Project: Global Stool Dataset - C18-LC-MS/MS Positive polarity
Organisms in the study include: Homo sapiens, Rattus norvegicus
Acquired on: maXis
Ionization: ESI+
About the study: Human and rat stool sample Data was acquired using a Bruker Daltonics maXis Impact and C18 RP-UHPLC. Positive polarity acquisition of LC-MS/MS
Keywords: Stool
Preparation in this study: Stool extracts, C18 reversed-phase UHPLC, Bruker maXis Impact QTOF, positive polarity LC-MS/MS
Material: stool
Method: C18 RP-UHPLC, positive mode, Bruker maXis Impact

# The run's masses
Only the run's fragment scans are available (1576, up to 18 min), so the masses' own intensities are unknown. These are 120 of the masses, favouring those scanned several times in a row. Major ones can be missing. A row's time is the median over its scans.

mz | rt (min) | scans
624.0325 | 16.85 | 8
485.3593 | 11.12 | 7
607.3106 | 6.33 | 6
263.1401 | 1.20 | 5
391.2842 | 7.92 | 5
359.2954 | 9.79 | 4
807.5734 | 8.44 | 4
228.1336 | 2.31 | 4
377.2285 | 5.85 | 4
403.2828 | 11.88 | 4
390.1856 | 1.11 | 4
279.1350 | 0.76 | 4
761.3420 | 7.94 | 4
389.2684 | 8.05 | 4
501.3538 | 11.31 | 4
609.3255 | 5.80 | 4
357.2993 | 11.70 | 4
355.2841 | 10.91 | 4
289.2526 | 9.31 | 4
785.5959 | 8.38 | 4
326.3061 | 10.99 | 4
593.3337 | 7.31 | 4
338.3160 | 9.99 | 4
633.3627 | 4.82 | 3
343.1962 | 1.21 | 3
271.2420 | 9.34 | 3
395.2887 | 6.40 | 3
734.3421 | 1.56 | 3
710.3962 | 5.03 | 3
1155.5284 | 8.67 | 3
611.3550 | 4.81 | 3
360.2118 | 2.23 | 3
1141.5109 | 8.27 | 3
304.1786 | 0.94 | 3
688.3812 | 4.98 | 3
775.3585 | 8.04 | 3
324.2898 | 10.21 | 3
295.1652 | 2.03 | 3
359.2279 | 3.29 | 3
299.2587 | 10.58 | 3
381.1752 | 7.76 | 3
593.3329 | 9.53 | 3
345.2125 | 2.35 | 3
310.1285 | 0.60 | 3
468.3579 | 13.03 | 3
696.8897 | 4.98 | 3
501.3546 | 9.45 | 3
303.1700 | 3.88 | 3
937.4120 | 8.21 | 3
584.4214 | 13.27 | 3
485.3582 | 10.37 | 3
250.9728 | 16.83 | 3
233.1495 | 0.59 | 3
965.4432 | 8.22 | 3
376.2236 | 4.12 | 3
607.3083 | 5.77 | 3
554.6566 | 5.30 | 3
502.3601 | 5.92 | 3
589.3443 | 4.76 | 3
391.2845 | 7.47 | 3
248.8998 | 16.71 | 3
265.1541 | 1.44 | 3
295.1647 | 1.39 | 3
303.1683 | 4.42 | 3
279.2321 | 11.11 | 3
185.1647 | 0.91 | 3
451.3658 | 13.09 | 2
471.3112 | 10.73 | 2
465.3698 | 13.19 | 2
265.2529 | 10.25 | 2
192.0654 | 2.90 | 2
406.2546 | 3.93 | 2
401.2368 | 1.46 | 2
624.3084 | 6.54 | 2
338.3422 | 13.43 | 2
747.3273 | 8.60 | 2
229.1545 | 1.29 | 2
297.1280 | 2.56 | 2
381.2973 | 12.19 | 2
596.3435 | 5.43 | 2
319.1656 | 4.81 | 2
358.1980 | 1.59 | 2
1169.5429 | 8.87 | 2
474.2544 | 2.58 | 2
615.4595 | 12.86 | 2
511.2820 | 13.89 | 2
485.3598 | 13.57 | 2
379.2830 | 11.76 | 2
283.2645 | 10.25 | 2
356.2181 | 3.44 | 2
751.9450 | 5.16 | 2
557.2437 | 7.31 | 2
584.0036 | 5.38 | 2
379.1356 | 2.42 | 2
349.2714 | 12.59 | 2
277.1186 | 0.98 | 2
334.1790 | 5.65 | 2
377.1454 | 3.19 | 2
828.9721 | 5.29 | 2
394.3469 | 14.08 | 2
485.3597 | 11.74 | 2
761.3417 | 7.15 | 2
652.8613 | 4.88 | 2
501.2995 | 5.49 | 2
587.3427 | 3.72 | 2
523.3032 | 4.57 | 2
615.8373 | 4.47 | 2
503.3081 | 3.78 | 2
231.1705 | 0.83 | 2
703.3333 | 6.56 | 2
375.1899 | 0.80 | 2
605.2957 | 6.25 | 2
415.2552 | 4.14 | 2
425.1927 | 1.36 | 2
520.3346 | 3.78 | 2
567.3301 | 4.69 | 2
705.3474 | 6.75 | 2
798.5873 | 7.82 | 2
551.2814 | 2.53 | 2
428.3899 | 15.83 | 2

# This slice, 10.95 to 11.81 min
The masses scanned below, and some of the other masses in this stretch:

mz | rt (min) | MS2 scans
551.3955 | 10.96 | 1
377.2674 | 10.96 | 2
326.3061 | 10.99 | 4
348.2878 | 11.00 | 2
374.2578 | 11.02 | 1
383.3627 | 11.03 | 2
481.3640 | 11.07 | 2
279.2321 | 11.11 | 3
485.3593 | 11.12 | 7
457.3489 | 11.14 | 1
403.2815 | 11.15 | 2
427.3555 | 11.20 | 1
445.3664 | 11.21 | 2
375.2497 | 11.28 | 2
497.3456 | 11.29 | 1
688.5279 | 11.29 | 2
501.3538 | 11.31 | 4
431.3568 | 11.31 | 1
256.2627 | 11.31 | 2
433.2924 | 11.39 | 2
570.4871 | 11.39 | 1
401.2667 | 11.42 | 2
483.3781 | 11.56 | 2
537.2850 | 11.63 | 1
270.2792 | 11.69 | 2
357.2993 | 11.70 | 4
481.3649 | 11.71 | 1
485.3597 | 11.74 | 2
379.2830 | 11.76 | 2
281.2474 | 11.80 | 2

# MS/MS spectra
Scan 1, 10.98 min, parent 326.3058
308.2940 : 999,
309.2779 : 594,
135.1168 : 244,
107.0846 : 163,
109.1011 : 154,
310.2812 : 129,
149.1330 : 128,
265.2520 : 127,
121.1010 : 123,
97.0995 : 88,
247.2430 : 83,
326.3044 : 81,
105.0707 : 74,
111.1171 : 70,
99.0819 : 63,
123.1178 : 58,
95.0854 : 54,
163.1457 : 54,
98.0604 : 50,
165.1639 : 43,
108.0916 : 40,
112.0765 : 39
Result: Lipid NAE 18:1 (C20H39NO2, [M+H]+); chains and positions are not fixed.
Annotated peaks: 326.3044 = C20H40NO2+ precursor; 309.2779 = C20H37O2+ loss of NH3; 308.2940 = C20H38NO+ loss of H2O; 265.2520 = C18H33O+ loss of C2H7NO; 247.2430 = C18H31+; 165.1639 = C12H21+; 149.1330 = C11H17+; 135.1168 = C10H15+; 121.1010 = C9H13+; 111.1171 = C8H15+; 109.1011 = C8H13+; 107.0846 = C8H11+; 98.0604 = C5H8NO+; 95.0854 = C7H11+

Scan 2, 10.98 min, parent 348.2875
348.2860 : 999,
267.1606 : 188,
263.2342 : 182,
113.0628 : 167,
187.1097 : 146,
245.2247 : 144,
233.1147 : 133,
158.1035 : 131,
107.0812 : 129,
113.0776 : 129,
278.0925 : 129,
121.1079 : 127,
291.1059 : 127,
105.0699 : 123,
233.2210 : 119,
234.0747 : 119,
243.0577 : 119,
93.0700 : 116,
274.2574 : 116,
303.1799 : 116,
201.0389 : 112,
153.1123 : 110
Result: Comes out with scan 1, and together they fit one molecule, C20H39NO2, as [M+H]+ there and [M+Na]+ here. That would make the ion C20H39NNaO2+.

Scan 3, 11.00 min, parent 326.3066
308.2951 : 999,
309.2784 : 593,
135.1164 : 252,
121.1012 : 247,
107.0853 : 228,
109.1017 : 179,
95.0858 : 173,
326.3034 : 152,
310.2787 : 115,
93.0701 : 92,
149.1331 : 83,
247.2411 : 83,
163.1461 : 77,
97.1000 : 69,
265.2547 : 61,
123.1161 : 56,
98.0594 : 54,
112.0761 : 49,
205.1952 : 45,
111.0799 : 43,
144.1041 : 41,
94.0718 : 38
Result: Lipid NAE 18:1 (C20H39NO2, [M+H]+); chains and positions are not fixed.
Annotated peaks: 326.3034 = C20H40NO2+ precursor; 309.2784 = C20H37O2+ loss of NH3; 308.2951 = C20H38NO+ loss of H2O; 247.2411 = C18H31+; 149.1331 = C11H17+; 135.1164 = C10H15+; 123.1161 = C9H15+; 121.1012 = C9H13+; 112.0761 = C6H10NO+; 111.0799 = C7H11O+; 109.1017 = C8H13+; 107.0853 = C8H11+; 98.0594 = C5H8NO+; 97.1000 = C7H13+; 95.0858 = C7H11+; 93.0701 = C7H9+

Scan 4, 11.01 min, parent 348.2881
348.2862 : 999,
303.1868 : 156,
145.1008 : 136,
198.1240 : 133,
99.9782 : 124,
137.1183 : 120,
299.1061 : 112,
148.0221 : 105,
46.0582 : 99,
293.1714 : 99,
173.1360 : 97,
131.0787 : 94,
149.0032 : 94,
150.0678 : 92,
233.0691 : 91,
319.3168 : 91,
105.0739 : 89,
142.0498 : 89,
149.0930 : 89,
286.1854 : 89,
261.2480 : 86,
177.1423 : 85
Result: Comes out with scan 1, and together they fit one molecule, C20H39NO2, as [M+H]+ there and [M+Na]+ here. That would make the ion C20H39NNaO2+.

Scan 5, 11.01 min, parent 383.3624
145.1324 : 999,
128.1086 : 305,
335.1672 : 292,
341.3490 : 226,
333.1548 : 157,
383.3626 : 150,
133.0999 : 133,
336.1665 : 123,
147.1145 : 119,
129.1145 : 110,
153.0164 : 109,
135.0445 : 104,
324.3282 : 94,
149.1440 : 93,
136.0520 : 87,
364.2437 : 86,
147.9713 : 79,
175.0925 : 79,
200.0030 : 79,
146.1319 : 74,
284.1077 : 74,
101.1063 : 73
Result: Tentative composition C23H47N2O2+. This scan alone may not settle the call.

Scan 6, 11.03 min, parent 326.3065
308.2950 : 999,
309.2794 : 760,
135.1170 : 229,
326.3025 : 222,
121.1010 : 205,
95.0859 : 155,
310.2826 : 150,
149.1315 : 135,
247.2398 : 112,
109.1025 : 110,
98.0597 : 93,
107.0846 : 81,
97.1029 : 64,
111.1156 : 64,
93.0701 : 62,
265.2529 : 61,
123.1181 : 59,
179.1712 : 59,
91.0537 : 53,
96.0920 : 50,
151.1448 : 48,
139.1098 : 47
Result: Lipid NAE 18:1 (C20H39NO2, [M+H]+); chains and positions are not fixed.
Annotated peaks: 326.3025 = C20H40NO2+ precursor; 309.2794 = C20H37O2+ loss of NH3; 308.2950 = C20H38NO+ loss of H2O; 265.2529 = C18H33O+ loss of C2H7NO; 149.1315 = C11H17+; 135.1170 = C10H15+; 121.1010 = C9H13+; 107.0846 = C8H11+; 98.0597 = C5H8NO+; 95.0859 = C7H11+; 93.0701 = C7H9+; 91.0537 = C7H7+

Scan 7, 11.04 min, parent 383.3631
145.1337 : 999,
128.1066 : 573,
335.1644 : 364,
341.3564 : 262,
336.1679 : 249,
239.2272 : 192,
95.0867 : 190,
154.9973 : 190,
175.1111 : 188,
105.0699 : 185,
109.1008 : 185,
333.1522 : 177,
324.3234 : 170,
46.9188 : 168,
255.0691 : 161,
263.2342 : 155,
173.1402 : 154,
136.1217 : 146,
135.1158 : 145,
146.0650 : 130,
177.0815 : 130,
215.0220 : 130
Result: Tentative composition C23H47N2O2+. This scan alone may not settle the call. Much of the strong signal is not assigned to this ion.

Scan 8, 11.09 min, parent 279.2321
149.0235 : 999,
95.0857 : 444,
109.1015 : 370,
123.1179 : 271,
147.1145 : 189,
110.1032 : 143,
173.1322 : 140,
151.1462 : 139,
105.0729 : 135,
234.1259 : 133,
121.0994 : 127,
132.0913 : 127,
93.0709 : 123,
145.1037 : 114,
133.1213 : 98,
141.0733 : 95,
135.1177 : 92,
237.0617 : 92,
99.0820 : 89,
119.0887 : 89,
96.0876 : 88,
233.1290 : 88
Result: Composition C18H31O2+; not identified further. Much of the strong signal is not assigned to this ion.

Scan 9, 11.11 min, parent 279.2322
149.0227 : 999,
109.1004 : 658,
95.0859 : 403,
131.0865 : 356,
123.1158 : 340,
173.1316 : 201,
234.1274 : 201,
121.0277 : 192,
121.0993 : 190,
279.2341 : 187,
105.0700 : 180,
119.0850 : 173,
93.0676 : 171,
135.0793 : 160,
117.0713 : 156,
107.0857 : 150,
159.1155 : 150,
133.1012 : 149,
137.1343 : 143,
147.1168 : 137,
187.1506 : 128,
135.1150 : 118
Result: Composition C18H31O2+; not identified further.

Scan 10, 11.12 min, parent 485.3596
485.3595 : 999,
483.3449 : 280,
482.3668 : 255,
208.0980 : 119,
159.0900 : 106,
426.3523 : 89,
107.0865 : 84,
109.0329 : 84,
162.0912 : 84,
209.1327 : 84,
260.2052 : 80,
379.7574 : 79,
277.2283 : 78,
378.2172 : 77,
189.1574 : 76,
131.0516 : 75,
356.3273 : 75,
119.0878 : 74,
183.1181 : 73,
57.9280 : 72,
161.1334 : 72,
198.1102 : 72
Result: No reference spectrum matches. No confident formula.

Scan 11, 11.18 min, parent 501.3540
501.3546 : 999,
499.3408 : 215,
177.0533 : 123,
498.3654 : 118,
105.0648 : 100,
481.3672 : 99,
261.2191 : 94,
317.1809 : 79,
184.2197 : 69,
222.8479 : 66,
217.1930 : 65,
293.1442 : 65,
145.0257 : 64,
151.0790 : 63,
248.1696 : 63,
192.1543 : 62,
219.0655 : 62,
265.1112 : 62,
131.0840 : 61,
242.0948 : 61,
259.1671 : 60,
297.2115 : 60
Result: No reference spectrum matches. No confident formula. Small ions: 105.0648 C3H9N2O2+.

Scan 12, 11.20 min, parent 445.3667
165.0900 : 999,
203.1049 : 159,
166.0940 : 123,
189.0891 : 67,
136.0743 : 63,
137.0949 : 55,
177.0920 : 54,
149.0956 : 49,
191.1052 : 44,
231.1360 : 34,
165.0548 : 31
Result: Tentative composition C29H49O3+. This scan alone may not settle the call.
Annotated peaks: 191.1052 = C12H15O2+; 165.0900 = C10H13O2+; 149.0956 = C10H13O+; 137.0949 = C9H13O+

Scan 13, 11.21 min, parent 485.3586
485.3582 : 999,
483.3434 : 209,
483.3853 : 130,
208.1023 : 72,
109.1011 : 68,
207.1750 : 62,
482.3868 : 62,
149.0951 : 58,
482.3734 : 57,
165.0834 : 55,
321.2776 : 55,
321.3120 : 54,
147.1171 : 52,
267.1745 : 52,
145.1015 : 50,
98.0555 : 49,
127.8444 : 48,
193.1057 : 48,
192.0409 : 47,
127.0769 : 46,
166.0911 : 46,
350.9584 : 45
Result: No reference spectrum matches. No confident formula. Small ions: 147.1171 C11H15+, 145.1015 C11H13+, 109.1011 C8H13+.

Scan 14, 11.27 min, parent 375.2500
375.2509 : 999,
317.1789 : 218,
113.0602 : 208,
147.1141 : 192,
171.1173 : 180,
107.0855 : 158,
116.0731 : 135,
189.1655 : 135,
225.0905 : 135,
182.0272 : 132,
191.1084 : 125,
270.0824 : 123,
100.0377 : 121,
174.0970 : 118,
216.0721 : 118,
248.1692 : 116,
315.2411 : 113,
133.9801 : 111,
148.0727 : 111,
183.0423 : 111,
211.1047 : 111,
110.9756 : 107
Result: Tentative composition C23H35O4+. This scan alone may not settle the call. Much of the strong signal is not assigned to this ion.

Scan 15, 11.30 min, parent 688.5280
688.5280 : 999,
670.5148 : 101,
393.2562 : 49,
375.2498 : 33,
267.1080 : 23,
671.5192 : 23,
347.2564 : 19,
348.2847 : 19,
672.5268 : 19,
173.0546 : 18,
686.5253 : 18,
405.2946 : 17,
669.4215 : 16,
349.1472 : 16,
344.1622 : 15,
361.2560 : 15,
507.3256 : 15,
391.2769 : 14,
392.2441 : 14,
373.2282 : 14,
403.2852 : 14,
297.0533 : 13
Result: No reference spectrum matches. No confident formula. Neutral losses: H2O to 670.5148. Small ions: 173.0546 C6H9N2O4+.

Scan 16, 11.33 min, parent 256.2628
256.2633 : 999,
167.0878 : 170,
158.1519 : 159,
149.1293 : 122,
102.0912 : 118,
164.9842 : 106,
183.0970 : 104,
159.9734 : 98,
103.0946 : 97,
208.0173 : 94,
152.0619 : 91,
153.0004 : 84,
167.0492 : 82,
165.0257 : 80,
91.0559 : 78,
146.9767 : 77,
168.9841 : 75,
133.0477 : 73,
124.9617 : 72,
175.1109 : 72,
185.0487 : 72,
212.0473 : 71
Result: Tentative composition C16H34NO+. This scan alone may not settle the call.

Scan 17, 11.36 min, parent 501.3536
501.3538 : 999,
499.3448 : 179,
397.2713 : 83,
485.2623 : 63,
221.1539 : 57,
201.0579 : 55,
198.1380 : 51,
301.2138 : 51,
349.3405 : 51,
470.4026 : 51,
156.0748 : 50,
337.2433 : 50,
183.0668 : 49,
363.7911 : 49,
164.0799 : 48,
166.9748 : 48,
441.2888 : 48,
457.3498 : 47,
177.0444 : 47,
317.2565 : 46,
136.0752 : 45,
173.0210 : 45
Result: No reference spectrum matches. No confident formula.

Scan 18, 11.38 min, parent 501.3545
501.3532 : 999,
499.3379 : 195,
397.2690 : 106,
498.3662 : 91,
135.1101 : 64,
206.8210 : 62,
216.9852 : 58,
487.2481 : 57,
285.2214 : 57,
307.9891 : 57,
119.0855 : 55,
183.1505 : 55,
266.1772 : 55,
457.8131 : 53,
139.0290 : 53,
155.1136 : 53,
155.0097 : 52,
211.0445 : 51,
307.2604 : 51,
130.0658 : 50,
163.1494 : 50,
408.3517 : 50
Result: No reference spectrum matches. No confident formula. Small ions: 130.0658 C9H8N+, 119.0855 C9H11+.

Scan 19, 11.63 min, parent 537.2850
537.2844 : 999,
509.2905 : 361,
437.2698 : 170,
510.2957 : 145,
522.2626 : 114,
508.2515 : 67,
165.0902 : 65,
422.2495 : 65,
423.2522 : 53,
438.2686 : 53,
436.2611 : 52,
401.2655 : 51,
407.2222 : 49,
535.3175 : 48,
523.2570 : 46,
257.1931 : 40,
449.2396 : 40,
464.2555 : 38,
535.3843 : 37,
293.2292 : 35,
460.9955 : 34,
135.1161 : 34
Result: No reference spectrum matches. No confident formula. Neutral losses: CO to 509.2905. Small ions: 135.1161 C10H15+.

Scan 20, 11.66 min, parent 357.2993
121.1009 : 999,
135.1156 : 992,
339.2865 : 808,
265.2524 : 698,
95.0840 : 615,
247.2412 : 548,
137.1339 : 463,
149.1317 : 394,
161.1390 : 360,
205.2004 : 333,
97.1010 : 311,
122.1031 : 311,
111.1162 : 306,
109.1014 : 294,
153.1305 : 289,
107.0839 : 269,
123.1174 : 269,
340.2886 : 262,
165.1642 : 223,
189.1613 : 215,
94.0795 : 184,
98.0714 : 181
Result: Likely formula C21H40O4 ([M+H]+, ion C21H41O4+).

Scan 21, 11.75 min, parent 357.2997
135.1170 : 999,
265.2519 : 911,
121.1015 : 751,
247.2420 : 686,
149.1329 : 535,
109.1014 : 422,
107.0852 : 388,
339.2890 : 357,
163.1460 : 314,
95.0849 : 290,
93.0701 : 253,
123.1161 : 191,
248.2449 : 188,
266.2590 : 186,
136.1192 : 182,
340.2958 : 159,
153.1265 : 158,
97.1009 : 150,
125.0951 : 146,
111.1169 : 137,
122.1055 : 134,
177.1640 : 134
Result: Tentative: MG 18:1 (C21H40O4, [M+H]+). Belongs to monoacylglycerol.
Annotated peaks: 339.2890 = C21H39O3+ loss of H2O; 265.2519 = C18H33O+ loss of C3H8O3; 247.2420 = C18H31+; 177.1640 = C13H21+; 153.1265 = C10H17O+; 149.1329 = C11H17+; 135.1170 = C10H15+; 125.0951 = C8H13O+; 123.1161 = C9H15+; 121.1015 = C9H13+; 111.1169 = C8H15+; 109.1014 = C8H13+; 107.0852 = C8H11+; 97.1009 = C7H13+; 95.0849 = C7H11+; 93.0701 = C7H9+

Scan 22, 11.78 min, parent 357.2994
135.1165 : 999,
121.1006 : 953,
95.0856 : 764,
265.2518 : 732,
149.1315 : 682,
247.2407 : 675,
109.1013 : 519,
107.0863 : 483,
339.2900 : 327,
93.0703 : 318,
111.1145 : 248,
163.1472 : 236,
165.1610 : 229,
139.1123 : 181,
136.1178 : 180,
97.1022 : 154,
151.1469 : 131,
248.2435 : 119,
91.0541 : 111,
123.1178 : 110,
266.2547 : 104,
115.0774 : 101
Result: Level 3: C21H40O4 | [M+H]+ | MG 18:1 or isomer. Compound class: monoacylglycerol.
Annotated peaks: 339.2900 = C21H39O3+ loss of H2O; 265.2518 = C18H33O+ loss of C3H8O3; 247.2407 = C18H31+; 163.1472 = C12H19+; 151.1469 = C11H19+; 149.1315 = C11H17+; 139.1123 = C9H15O+; 135.1165 = C10H15+; 121.1006 = C9H13+; 109.1013 = C8H13+; 107.0863 = C8H11+; 95.0856 = C7H11+; 93.0703 = C7H9+

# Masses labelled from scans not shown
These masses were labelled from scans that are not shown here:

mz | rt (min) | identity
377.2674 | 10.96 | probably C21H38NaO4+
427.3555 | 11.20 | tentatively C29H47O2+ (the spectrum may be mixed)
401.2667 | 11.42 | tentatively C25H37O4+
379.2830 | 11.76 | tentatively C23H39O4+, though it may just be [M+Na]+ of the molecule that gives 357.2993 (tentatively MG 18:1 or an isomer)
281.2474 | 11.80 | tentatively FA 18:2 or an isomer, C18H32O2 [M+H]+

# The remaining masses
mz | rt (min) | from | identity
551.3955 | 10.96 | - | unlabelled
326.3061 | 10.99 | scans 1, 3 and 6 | NAE 18:1, C20H39NO2 [M+H]+
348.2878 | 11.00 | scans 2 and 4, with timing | probably [M+Na]+ of the molecule that gives 326.3061 (NAE 18:1)
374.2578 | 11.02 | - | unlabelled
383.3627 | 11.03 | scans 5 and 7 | tentatively C23H47N2O2+
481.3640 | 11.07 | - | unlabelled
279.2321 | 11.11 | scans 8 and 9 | probably C18H31O2+ (the spectrum may be mixed)
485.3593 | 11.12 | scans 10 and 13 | unlabelled
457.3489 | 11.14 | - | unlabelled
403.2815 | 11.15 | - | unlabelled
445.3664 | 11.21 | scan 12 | tentatively C29H49O3+
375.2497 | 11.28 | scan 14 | tentatively C23H35O4+ (the spectrum may be mixed)
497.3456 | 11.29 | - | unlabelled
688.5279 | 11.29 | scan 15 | unlabelled
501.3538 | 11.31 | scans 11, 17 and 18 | unlabelled
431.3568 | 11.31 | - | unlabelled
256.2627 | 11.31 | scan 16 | tentatively C16H34NO+
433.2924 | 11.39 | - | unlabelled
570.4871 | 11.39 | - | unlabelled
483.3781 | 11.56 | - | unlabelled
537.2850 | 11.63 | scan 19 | unlabelled
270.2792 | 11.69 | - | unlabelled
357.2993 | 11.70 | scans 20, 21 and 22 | tentatively MG 18:1 or an isomer, C21H40O4 [M+H]+
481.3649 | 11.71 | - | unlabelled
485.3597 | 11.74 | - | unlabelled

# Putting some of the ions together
- At 10.99 min, 2 masses probably come from one molecule, NAE 18:1 (C20H39NO2): 326.3061 [M+H]+ and 348.2878 [M+Na]+.